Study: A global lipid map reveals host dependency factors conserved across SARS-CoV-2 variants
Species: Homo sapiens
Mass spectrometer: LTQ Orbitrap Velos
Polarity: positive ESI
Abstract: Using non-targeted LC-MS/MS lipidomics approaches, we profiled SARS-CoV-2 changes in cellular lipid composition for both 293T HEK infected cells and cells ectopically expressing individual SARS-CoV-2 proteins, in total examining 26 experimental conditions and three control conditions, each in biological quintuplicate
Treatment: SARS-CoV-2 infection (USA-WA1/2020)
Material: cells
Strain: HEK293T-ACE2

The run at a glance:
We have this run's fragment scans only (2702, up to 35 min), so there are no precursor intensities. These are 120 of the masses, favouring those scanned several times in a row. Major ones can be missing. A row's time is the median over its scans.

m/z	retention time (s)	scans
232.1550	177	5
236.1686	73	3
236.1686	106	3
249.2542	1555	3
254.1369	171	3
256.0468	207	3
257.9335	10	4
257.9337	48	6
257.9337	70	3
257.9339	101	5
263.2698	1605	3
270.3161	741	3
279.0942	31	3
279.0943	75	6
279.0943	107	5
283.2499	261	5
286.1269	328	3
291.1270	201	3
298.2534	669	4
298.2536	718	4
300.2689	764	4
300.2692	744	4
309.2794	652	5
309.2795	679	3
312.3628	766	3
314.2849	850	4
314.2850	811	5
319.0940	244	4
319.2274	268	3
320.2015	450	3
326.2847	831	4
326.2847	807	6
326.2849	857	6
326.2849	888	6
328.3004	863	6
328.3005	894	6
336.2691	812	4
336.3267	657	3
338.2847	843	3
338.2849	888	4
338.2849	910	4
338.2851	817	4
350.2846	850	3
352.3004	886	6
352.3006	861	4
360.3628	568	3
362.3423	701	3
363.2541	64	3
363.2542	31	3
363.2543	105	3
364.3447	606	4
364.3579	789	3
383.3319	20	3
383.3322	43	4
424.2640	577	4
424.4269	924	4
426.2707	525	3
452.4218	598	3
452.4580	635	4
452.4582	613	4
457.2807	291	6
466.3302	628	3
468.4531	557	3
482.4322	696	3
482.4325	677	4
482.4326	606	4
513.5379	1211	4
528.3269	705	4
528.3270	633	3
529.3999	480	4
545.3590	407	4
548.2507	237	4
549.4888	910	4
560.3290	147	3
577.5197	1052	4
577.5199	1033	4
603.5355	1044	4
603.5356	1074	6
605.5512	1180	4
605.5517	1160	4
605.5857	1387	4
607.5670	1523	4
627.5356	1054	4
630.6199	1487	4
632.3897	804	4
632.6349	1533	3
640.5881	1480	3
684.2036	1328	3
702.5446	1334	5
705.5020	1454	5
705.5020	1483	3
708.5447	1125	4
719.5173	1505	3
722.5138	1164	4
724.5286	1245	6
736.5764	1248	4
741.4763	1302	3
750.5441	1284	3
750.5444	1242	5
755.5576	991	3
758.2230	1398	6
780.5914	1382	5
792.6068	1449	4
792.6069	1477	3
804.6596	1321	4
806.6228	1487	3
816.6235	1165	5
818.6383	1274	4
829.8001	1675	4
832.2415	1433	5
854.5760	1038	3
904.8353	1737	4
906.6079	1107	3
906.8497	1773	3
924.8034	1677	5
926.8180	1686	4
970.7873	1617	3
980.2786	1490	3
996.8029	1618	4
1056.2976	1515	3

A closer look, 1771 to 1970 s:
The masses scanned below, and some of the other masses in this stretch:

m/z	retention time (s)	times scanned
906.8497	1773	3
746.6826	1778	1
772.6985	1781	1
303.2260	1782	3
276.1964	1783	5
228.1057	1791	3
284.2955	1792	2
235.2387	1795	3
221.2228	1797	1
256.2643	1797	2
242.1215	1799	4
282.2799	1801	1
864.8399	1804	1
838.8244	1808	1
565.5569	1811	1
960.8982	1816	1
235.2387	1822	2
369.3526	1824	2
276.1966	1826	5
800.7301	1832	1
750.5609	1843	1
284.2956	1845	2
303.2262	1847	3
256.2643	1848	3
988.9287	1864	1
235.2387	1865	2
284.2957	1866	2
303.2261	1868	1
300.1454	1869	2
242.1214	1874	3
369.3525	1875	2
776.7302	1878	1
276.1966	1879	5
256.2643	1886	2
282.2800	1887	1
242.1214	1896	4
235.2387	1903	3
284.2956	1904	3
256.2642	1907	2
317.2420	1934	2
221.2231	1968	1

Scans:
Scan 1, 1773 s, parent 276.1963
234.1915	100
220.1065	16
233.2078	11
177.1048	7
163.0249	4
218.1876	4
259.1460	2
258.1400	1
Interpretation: Ion formula C17H26NO2+; adduct and structure open. A better scan would help confirm this. Much of the strong signal is not assigned to this ion.

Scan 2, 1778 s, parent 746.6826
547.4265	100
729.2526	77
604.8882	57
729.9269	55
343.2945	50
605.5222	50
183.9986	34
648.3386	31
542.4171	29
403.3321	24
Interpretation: Best ion formula, uncertain: C51H88NO2+. A better scan would help confirm this. Much of the strong signal is not assigned to this ion.

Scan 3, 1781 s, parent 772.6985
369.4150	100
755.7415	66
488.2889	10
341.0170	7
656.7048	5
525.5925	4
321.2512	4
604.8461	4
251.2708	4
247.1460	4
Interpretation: Best ion formula, uncertain: C53H90NO2+. A better scan would help confirm this. Much of the strong signal is not assigned to this ion.

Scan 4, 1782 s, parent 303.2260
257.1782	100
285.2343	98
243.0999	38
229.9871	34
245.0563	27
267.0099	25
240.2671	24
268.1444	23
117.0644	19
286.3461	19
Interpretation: Best ion formula, uncertain: C13H32N2NaO4+. This ion alone may not settle the call. Much of the strong signal is not assigned to this ion.

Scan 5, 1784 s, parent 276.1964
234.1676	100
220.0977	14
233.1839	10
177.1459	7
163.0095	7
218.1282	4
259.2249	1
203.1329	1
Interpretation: Ion formula C17H26NO2+; adduct and structure open. A better scan would help confirm this. Much of the strong signal is not assigned to this ion.

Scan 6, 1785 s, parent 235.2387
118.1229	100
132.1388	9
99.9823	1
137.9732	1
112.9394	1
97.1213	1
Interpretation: Best ion formula, uncertain: C12H31N2O2+.
Peak formulas, by exact mass:
  118.1229: C6H16NO+
  132.1388: C7H18NO+

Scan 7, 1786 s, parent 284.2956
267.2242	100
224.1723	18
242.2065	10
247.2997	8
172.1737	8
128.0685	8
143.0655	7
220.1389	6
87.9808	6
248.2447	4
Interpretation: Best ion formula, uncertain: C18H38NO+. Much of the strong signal is not assigned to this ion.

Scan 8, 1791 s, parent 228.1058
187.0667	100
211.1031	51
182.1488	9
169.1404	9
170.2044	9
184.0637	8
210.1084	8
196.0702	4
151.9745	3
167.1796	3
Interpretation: Candidate ion formulas, none certain: C11H18NO2S+, score 0.26.

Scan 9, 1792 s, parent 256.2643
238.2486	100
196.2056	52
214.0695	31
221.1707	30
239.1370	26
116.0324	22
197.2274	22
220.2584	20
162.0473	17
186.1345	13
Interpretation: Best ion formula, uncertain: C16H34NO+. A better scan would help confirm this. Much of the strong signal is not assigned to this ion.

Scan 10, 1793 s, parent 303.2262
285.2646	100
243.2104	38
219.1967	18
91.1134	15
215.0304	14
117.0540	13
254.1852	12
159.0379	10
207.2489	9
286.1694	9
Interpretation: Best ion formula, uncertain: C13H32N2NaO4+. This ion alone may not settle the call. Much of the strong signal is not assigned to this ion.

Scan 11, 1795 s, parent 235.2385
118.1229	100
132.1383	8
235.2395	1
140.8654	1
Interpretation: Best ion formula, uncertain: C12H31N2O2+.
Peak formulas, by exact mass:
  118.1229: C6H16NO+
  132.1383: C7H18NO+
  235.2395: C12H31N2O2+ (precursor)

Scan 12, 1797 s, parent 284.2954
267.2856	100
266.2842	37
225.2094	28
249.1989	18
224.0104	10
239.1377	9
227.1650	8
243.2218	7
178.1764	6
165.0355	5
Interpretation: Ion C18H38NO+, likely [M+H]+ of C18H37NO; structure open. Much of the strong signal is not assigned to this ion.

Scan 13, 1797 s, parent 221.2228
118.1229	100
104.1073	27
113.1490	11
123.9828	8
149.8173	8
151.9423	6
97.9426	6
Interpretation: Small ions: 118.1229 C6H16NO+, 104.1073 C5H14NO+.

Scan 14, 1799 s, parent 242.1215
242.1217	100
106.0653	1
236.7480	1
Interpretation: Ion C12H20NO2S+, likely [M+H]+ of C12H19NO2S; structure open. A better scan would help confirm this.
Peak formulas, by exact mass:
  106.0653: C7H8N+
  242.1217: C12H20NO2S+ (precursor)

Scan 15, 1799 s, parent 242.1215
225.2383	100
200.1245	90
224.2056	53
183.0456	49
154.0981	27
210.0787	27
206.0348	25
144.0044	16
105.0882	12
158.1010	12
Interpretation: Best ion formula, uncertain: C12H20NO2S+. A better scan would help confirm this. Much of the strong signal is not assigned to this ion.

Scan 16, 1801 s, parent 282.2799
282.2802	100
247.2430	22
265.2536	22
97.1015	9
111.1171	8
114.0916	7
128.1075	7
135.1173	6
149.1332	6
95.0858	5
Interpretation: A weak lead: FA 18:1 amide, C18H35NO, [M+H]+.
Peak formulas, by exact mass:
  95.0858: C7H11+
  97.1015: C7H13+
  111.1171: C8H15+
  114.0916: C6H12NO+
  128.1075: C7H14NO+
  135.1173: C10H15+
  149.1332: C11H17+
  247.2430: C18H31+
  265.2536: C18H33O+
  282.2802: C18H36NO+ (precursor)

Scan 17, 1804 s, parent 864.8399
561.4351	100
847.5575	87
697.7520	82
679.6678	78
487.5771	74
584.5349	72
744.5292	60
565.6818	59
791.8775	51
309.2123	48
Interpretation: Best ion formula, uncertain: C55H110NO5+. A better scan would help confirm this.

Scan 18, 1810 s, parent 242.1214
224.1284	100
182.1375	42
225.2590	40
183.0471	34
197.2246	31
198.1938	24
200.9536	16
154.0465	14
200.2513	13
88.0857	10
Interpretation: Best ion formula, uncertain: C12H20NO2S+. A better scan would help confirm this. Much of the strong signal is not assigned to this ion.

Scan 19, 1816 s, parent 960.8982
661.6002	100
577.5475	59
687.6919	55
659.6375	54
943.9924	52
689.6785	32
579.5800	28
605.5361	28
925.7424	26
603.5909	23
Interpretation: Best ion formula, uncertain: C61H118NO6+.

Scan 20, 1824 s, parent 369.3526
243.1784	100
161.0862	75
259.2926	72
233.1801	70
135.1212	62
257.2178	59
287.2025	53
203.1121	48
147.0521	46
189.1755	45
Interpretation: Ion formula C27H45+; adduct and structure open. A better scan would help confirm this. Much of the strong signal is not assigned to this ion.

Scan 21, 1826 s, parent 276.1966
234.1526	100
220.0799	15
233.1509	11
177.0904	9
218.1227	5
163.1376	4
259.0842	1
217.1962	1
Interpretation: Ion formula C17H26NO2+; adduct and structure open. A better scan would help confirm this. Much of the strong signal is not assigned to this ion.

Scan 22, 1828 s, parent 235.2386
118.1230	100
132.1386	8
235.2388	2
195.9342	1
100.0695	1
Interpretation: Best ion formula, uncertain: C12H31N2O2+.
Peak formulas, by exact mass:
  118.1230: C6H16NO+
  132.1386: C7H18NO+
  235.2388: C12H31N2O2+ (precursor)

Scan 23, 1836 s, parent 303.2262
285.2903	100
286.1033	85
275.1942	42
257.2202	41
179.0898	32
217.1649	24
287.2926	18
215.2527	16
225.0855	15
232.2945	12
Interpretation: Best ion formula, uncertain: C13H32N2NaO4+. This ion alone may not settle the call. Much of the strong signal is not assigned to this ion.

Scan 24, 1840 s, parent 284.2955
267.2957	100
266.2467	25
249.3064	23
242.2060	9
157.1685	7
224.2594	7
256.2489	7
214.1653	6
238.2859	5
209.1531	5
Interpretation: Best ion formula, uncertain: C18H38NO+. Much of the strong signal is not assigned to this ion.

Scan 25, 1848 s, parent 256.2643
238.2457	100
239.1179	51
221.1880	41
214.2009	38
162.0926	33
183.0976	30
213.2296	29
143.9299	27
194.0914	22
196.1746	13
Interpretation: Best ion formula, uncertain: C16H34NO+. A better scan would help confirm this. Much of the strong signal is not assigned to this ion.

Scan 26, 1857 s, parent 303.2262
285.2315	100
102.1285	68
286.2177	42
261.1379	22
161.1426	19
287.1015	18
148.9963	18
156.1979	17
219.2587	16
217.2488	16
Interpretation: Best ion formula, uncertain: C13H32N2NaO4+. This ion alone may not settle the call. Much of the strong signal is not assigned to this ion.

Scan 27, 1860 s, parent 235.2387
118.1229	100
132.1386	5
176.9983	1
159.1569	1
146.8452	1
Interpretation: Best ion formula, uncertain: C12H31N2O2+.
Peak formulas, by exact mass:
  118.1229: C6H16NO+
  132.1386: C7H18NO+

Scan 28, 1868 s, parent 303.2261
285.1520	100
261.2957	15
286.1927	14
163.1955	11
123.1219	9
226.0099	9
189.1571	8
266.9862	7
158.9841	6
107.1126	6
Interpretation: Best ion formula, uncertain: C13H32N2NaO4+. This ion alone may not settle the call. Much of the strong signal is not assigned to this ion.

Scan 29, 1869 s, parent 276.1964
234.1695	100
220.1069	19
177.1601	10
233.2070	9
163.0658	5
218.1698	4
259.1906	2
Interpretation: Ion formula C17H26NO2+; adduct and structure open. A better scan would help confirm this. Much of the strong signal is not assigned to this ion.

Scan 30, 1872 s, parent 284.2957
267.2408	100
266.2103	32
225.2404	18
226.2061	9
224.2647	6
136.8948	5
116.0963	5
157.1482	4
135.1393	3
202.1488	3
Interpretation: Best ion formula, uncertain: C18H38NO+. Much of the strong signal is not assigned to this ion.

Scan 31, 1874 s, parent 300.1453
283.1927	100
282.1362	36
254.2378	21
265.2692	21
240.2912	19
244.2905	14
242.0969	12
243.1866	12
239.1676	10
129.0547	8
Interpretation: Losses from the precursor: H2O to 282.1362. Small ions: 129.0547 C6H9O3+.

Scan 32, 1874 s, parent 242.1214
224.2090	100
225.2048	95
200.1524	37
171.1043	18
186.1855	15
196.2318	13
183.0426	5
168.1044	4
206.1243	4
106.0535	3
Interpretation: Best ion formula, uncertain: C12H20NO2S+. A better scan would help confirm this. Much of the strong signal is not assigned to this ion.

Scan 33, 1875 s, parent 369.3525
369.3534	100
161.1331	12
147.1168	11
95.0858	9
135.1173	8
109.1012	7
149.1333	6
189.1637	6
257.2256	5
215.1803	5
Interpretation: Likely Cholesterol, CC(C)CCCC(C)C1CCC2C3CC=C4CC(O)CCC4(C)C3CCC12C or a close isomer (C27H46O, [M+H-H2O]+).
Peak formulas, by exact mass:
  95.0858: C7H11+
  109.1012: C8H13+
  135.1173: C10H15+
  147.1168: C11H15+
  149.1333: C11H17+
  161.1331: C12H17+
  189.1637: C14H21+
  215.1803: C16H23+
  369.3534: C27H45+ (precursor)
Candidates for C27H46O [M+H-H2O]+, with the chance of each:
  Cholesterol, CC(C)CCCC(C)C1CCC2C3CC=C4CC(O)CCC4(C)C3CCC12C, p=41%
  CC(C)CCCCCC1CCC2C3CC=C4CC(O)CCC4(C)C3CCC12C, p=9%
  CCCCCCC(C)C1CCC2C3CC=C4CC(O)CCC4(C)C3CCC12C, p=8%
  CC(C)CCCC(C)C1CC2C3CC=C4CC(O)CCC4(C)C3CCC2(C)C1, p=8%
  CC(CCC(C)(C)C)C1CCC2C3CC=C4CC(O)CCC4(C)C3CCC12C, p=4%
  none of these, p=30%

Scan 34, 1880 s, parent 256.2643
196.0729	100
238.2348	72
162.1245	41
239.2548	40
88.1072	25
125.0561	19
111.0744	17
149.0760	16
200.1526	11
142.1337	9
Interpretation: Best ion formula, uncertain: C16H34NO+. A better scan would help confirm this. Much of the strong signal is not assigned to this ion.

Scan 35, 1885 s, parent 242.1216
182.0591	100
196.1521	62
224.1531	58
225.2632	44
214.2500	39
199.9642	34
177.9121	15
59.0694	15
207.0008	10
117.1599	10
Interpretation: Best ion formula, uncertain: C12H20NO2S+. A better scan would help confirm this. Much of the strong signal is not assigned to this ion.

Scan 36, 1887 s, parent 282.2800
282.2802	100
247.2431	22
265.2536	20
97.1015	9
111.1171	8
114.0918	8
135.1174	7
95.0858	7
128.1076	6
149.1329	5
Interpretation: A weak lead: FA 18:1 amide, C18H35NO, [M+H]+.
Peak formulas, by exact mass:
  95.0858: C7H11+
  97.1015: C7H13+
  111.1171: C8H15+
  114.0918: C6H12NO+
  128.1076: C7H14NO+
  135.1174: C10H15+
  149.1329: C11H17+
  247.2431: C18H31+
  265.2536: C18H33O+
  282.2802: C18H36NO+ (precursor)

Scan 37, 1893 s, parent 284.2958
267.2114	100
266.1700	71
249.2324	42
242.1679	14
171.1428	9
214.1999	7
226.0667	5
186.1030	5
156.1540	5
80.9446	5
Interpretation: Best ion formula, uncertain: C18H38NO+. A better scan would help confirm this. Much of the strong signal is not assigned to this ion.

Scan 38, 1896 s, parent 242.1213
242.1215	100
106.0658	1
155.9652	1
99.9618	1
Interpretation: Ion C12H20NO2S+, likely [M+H]+ of C12H19NO2S; structure open. A better scan would help confirm this.
Peak formulas, by exact mass:
  99.9618: C3O2S+•
  106.0658: C7H8N+
  242.1215: C12H20NO2S+ (precursor)

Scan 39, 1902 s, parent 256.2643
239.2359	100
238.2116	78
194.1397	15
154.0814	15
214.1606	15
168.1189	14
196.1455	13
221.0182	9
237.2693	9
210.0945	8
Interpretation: Best ion formula, uncertain: C16H34NO+. A better scan would help confirm this. Much of the strong signal is not assigned to this ion.

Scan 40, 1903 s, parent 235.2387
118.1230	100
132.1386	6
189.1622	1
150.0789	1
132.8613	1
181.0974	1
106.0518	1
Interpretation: Ion formula C12H31N2O2+; adduct and structure open. A better scan would help confirm this.
Peak formulas, by exact mass:
  118.1230: C6H16NO+
  132.1386: C7H18NO+

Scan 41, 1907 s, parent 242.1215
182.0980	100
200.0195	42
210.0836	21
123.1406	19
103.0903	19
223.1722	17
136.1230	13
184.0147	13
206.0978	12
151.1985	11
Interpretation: Best ion formula, uncertain: C12H20NO2S+. A better scan would help confirm this. Much of the strong signal is not assigned to this ion.

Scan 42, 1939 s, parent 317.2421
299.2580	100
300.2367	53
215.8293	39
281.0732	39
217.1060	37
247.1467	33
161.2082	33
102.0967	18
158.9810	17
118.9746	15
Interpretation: No confident match or formula.

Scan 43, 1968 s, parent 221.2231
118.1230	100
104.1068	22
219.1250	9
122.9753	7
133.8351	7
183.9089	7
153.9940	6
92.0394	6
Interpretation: Small ions: 118.1230 C6H16NO+, 104.1068 C5H14NO+.

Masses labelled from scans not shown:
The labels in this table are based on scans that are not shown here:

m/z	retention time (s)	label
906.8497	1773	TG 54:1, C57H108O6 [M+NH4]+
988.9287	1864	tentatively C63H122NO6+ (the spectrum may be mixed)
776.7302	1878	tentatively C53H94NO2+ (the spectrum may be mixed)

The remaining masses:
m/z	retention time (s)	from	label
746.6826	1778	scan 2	tentatively C51H88NO2+ (the spectrum may be mixed)
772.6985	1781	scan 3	tentatively C53H90NO2+ (the spectrum may be mixed)
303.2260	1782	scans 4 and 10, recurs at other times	tentatively C13H32N2NaO4+ (the spectrum may be mixed) (perhaps background, or a peak's tail)
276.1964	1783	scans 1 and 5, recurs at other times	probably C17H26NO2+ (the spectrum may be mixed) (perhaps background, or a peak's tail)
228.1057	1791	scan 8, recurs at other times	no label (perhaps background, or a peak's tail)
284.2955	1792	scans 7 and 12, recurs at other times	probably C18H37NO [M+H]+ (the spectrum may be mixed) (perhaps background, or a peak's tail)
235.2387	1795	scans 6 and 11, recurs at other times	tentatively C12H31N2O2+ (perhaps background, or a peak's tail)
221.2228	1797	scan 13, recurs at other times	no label (perhaps background, or a peak's tail)
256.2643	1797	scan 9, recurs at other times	tentatively C16H34NO+ (the spectrum may be mixed) (perhaps background, or a peak's tail)
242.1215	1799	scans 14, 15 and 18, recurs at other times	probably C12H19NO2S [M+H]+ (perhaps background, or a peak's tail)
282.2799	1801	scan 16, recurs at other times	tentatively FA 18:1 amide, C18H35NO [M+H]+, usually a lab contaminant (perhaps background, or a peak's tail)
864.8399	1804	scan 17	tentatively C55H110NO5+
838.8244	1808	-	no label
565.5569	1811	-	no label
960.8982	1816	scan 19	tentatively C61H118NO6+
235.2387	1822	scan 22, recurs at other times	tentatively C12H31N2O2+ (perhaps background, or a peak's tail)
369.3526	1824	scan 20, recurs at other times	probably C27H45+ (the spectrum may be mixed) (perhaps background, or a peak's tail)
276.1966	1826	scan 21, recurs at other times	probably C17H26NO2+ (the spectrum may be mixed) (perhaps background, or a peak's tail)
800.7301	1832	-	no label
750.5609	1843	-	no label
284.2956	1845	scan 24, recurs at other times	tentatively C18H38NO+ (the spectrum may be mixed) (perhaps background, or a peak's tail)
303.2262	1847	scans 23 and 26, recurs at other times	tentatively C13H32N2NaO4+ (the spectrum may be mixed) (perhaps background, or a peak's tail)
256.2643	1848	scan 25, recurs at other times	tentatively C16H34NO+ (the spectrum may be mixed) (perhaps background, or a peak's tail)
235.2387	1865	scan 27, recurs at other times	tentatively C12H31N2O2+ (perhaps background, or a peak's tail)
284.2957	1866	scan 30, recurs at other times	tentatively C18H38NO+ (the spectrum may be mixed) (perhaps background, or a peak's tail)
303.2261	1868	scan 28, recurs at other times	tentatively C13H32N2NaO4+ (the spectrum may be mixed) (perhaps background, or a peak's tail)
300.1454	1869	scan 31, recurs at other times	no label (perhaps background, or a peak's tail)
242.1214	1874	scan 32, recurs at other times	tentatively C12H20NO2S+ (the spectrum may be mixed) (perhaps background, or a peak's tail)
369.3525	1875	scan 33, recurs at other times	likely Cholesterol or an isomer, C27H46O [M+H-H2O]+ (perhaps background, or a peak's tail)
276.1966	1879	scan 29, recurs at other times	probably C17H26NO2+ (the spectrum may be mixed) (perhaps background, or a peak's tail)
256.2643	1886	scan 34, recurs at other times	tentatively C16H34NO+ (the spectrum may be mixed) (perhaps background, or a peak's tail)
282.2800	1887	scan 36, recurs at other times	tentatively FA 18:1 amide, C18H35NO [M+H]+, usually a lab contaminant (perhaps background, or a peak's tail)
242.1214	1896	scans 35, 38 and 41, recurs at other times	probably C12H19NO2S [M+H]+ (perhaps background, or a peak's tail)
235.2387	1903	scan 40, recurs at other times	probably C12H31N2O2+ (perhaps background, or a peak's tail)
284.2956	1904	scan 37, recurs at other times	tentatively C18H38NO+ (the spectrum may be mixed) (perhaps background, or a peak's tail)
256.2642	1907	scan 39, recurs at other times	tentatively C16H34NO+ (the spectrum may be mixed) (perhaps background, or a peak's tail)
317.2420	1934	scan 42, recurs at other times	no label (perhaps background, or a peak's tail)
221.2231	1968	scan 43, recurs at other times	no label (perhaps background, or a peak's tail)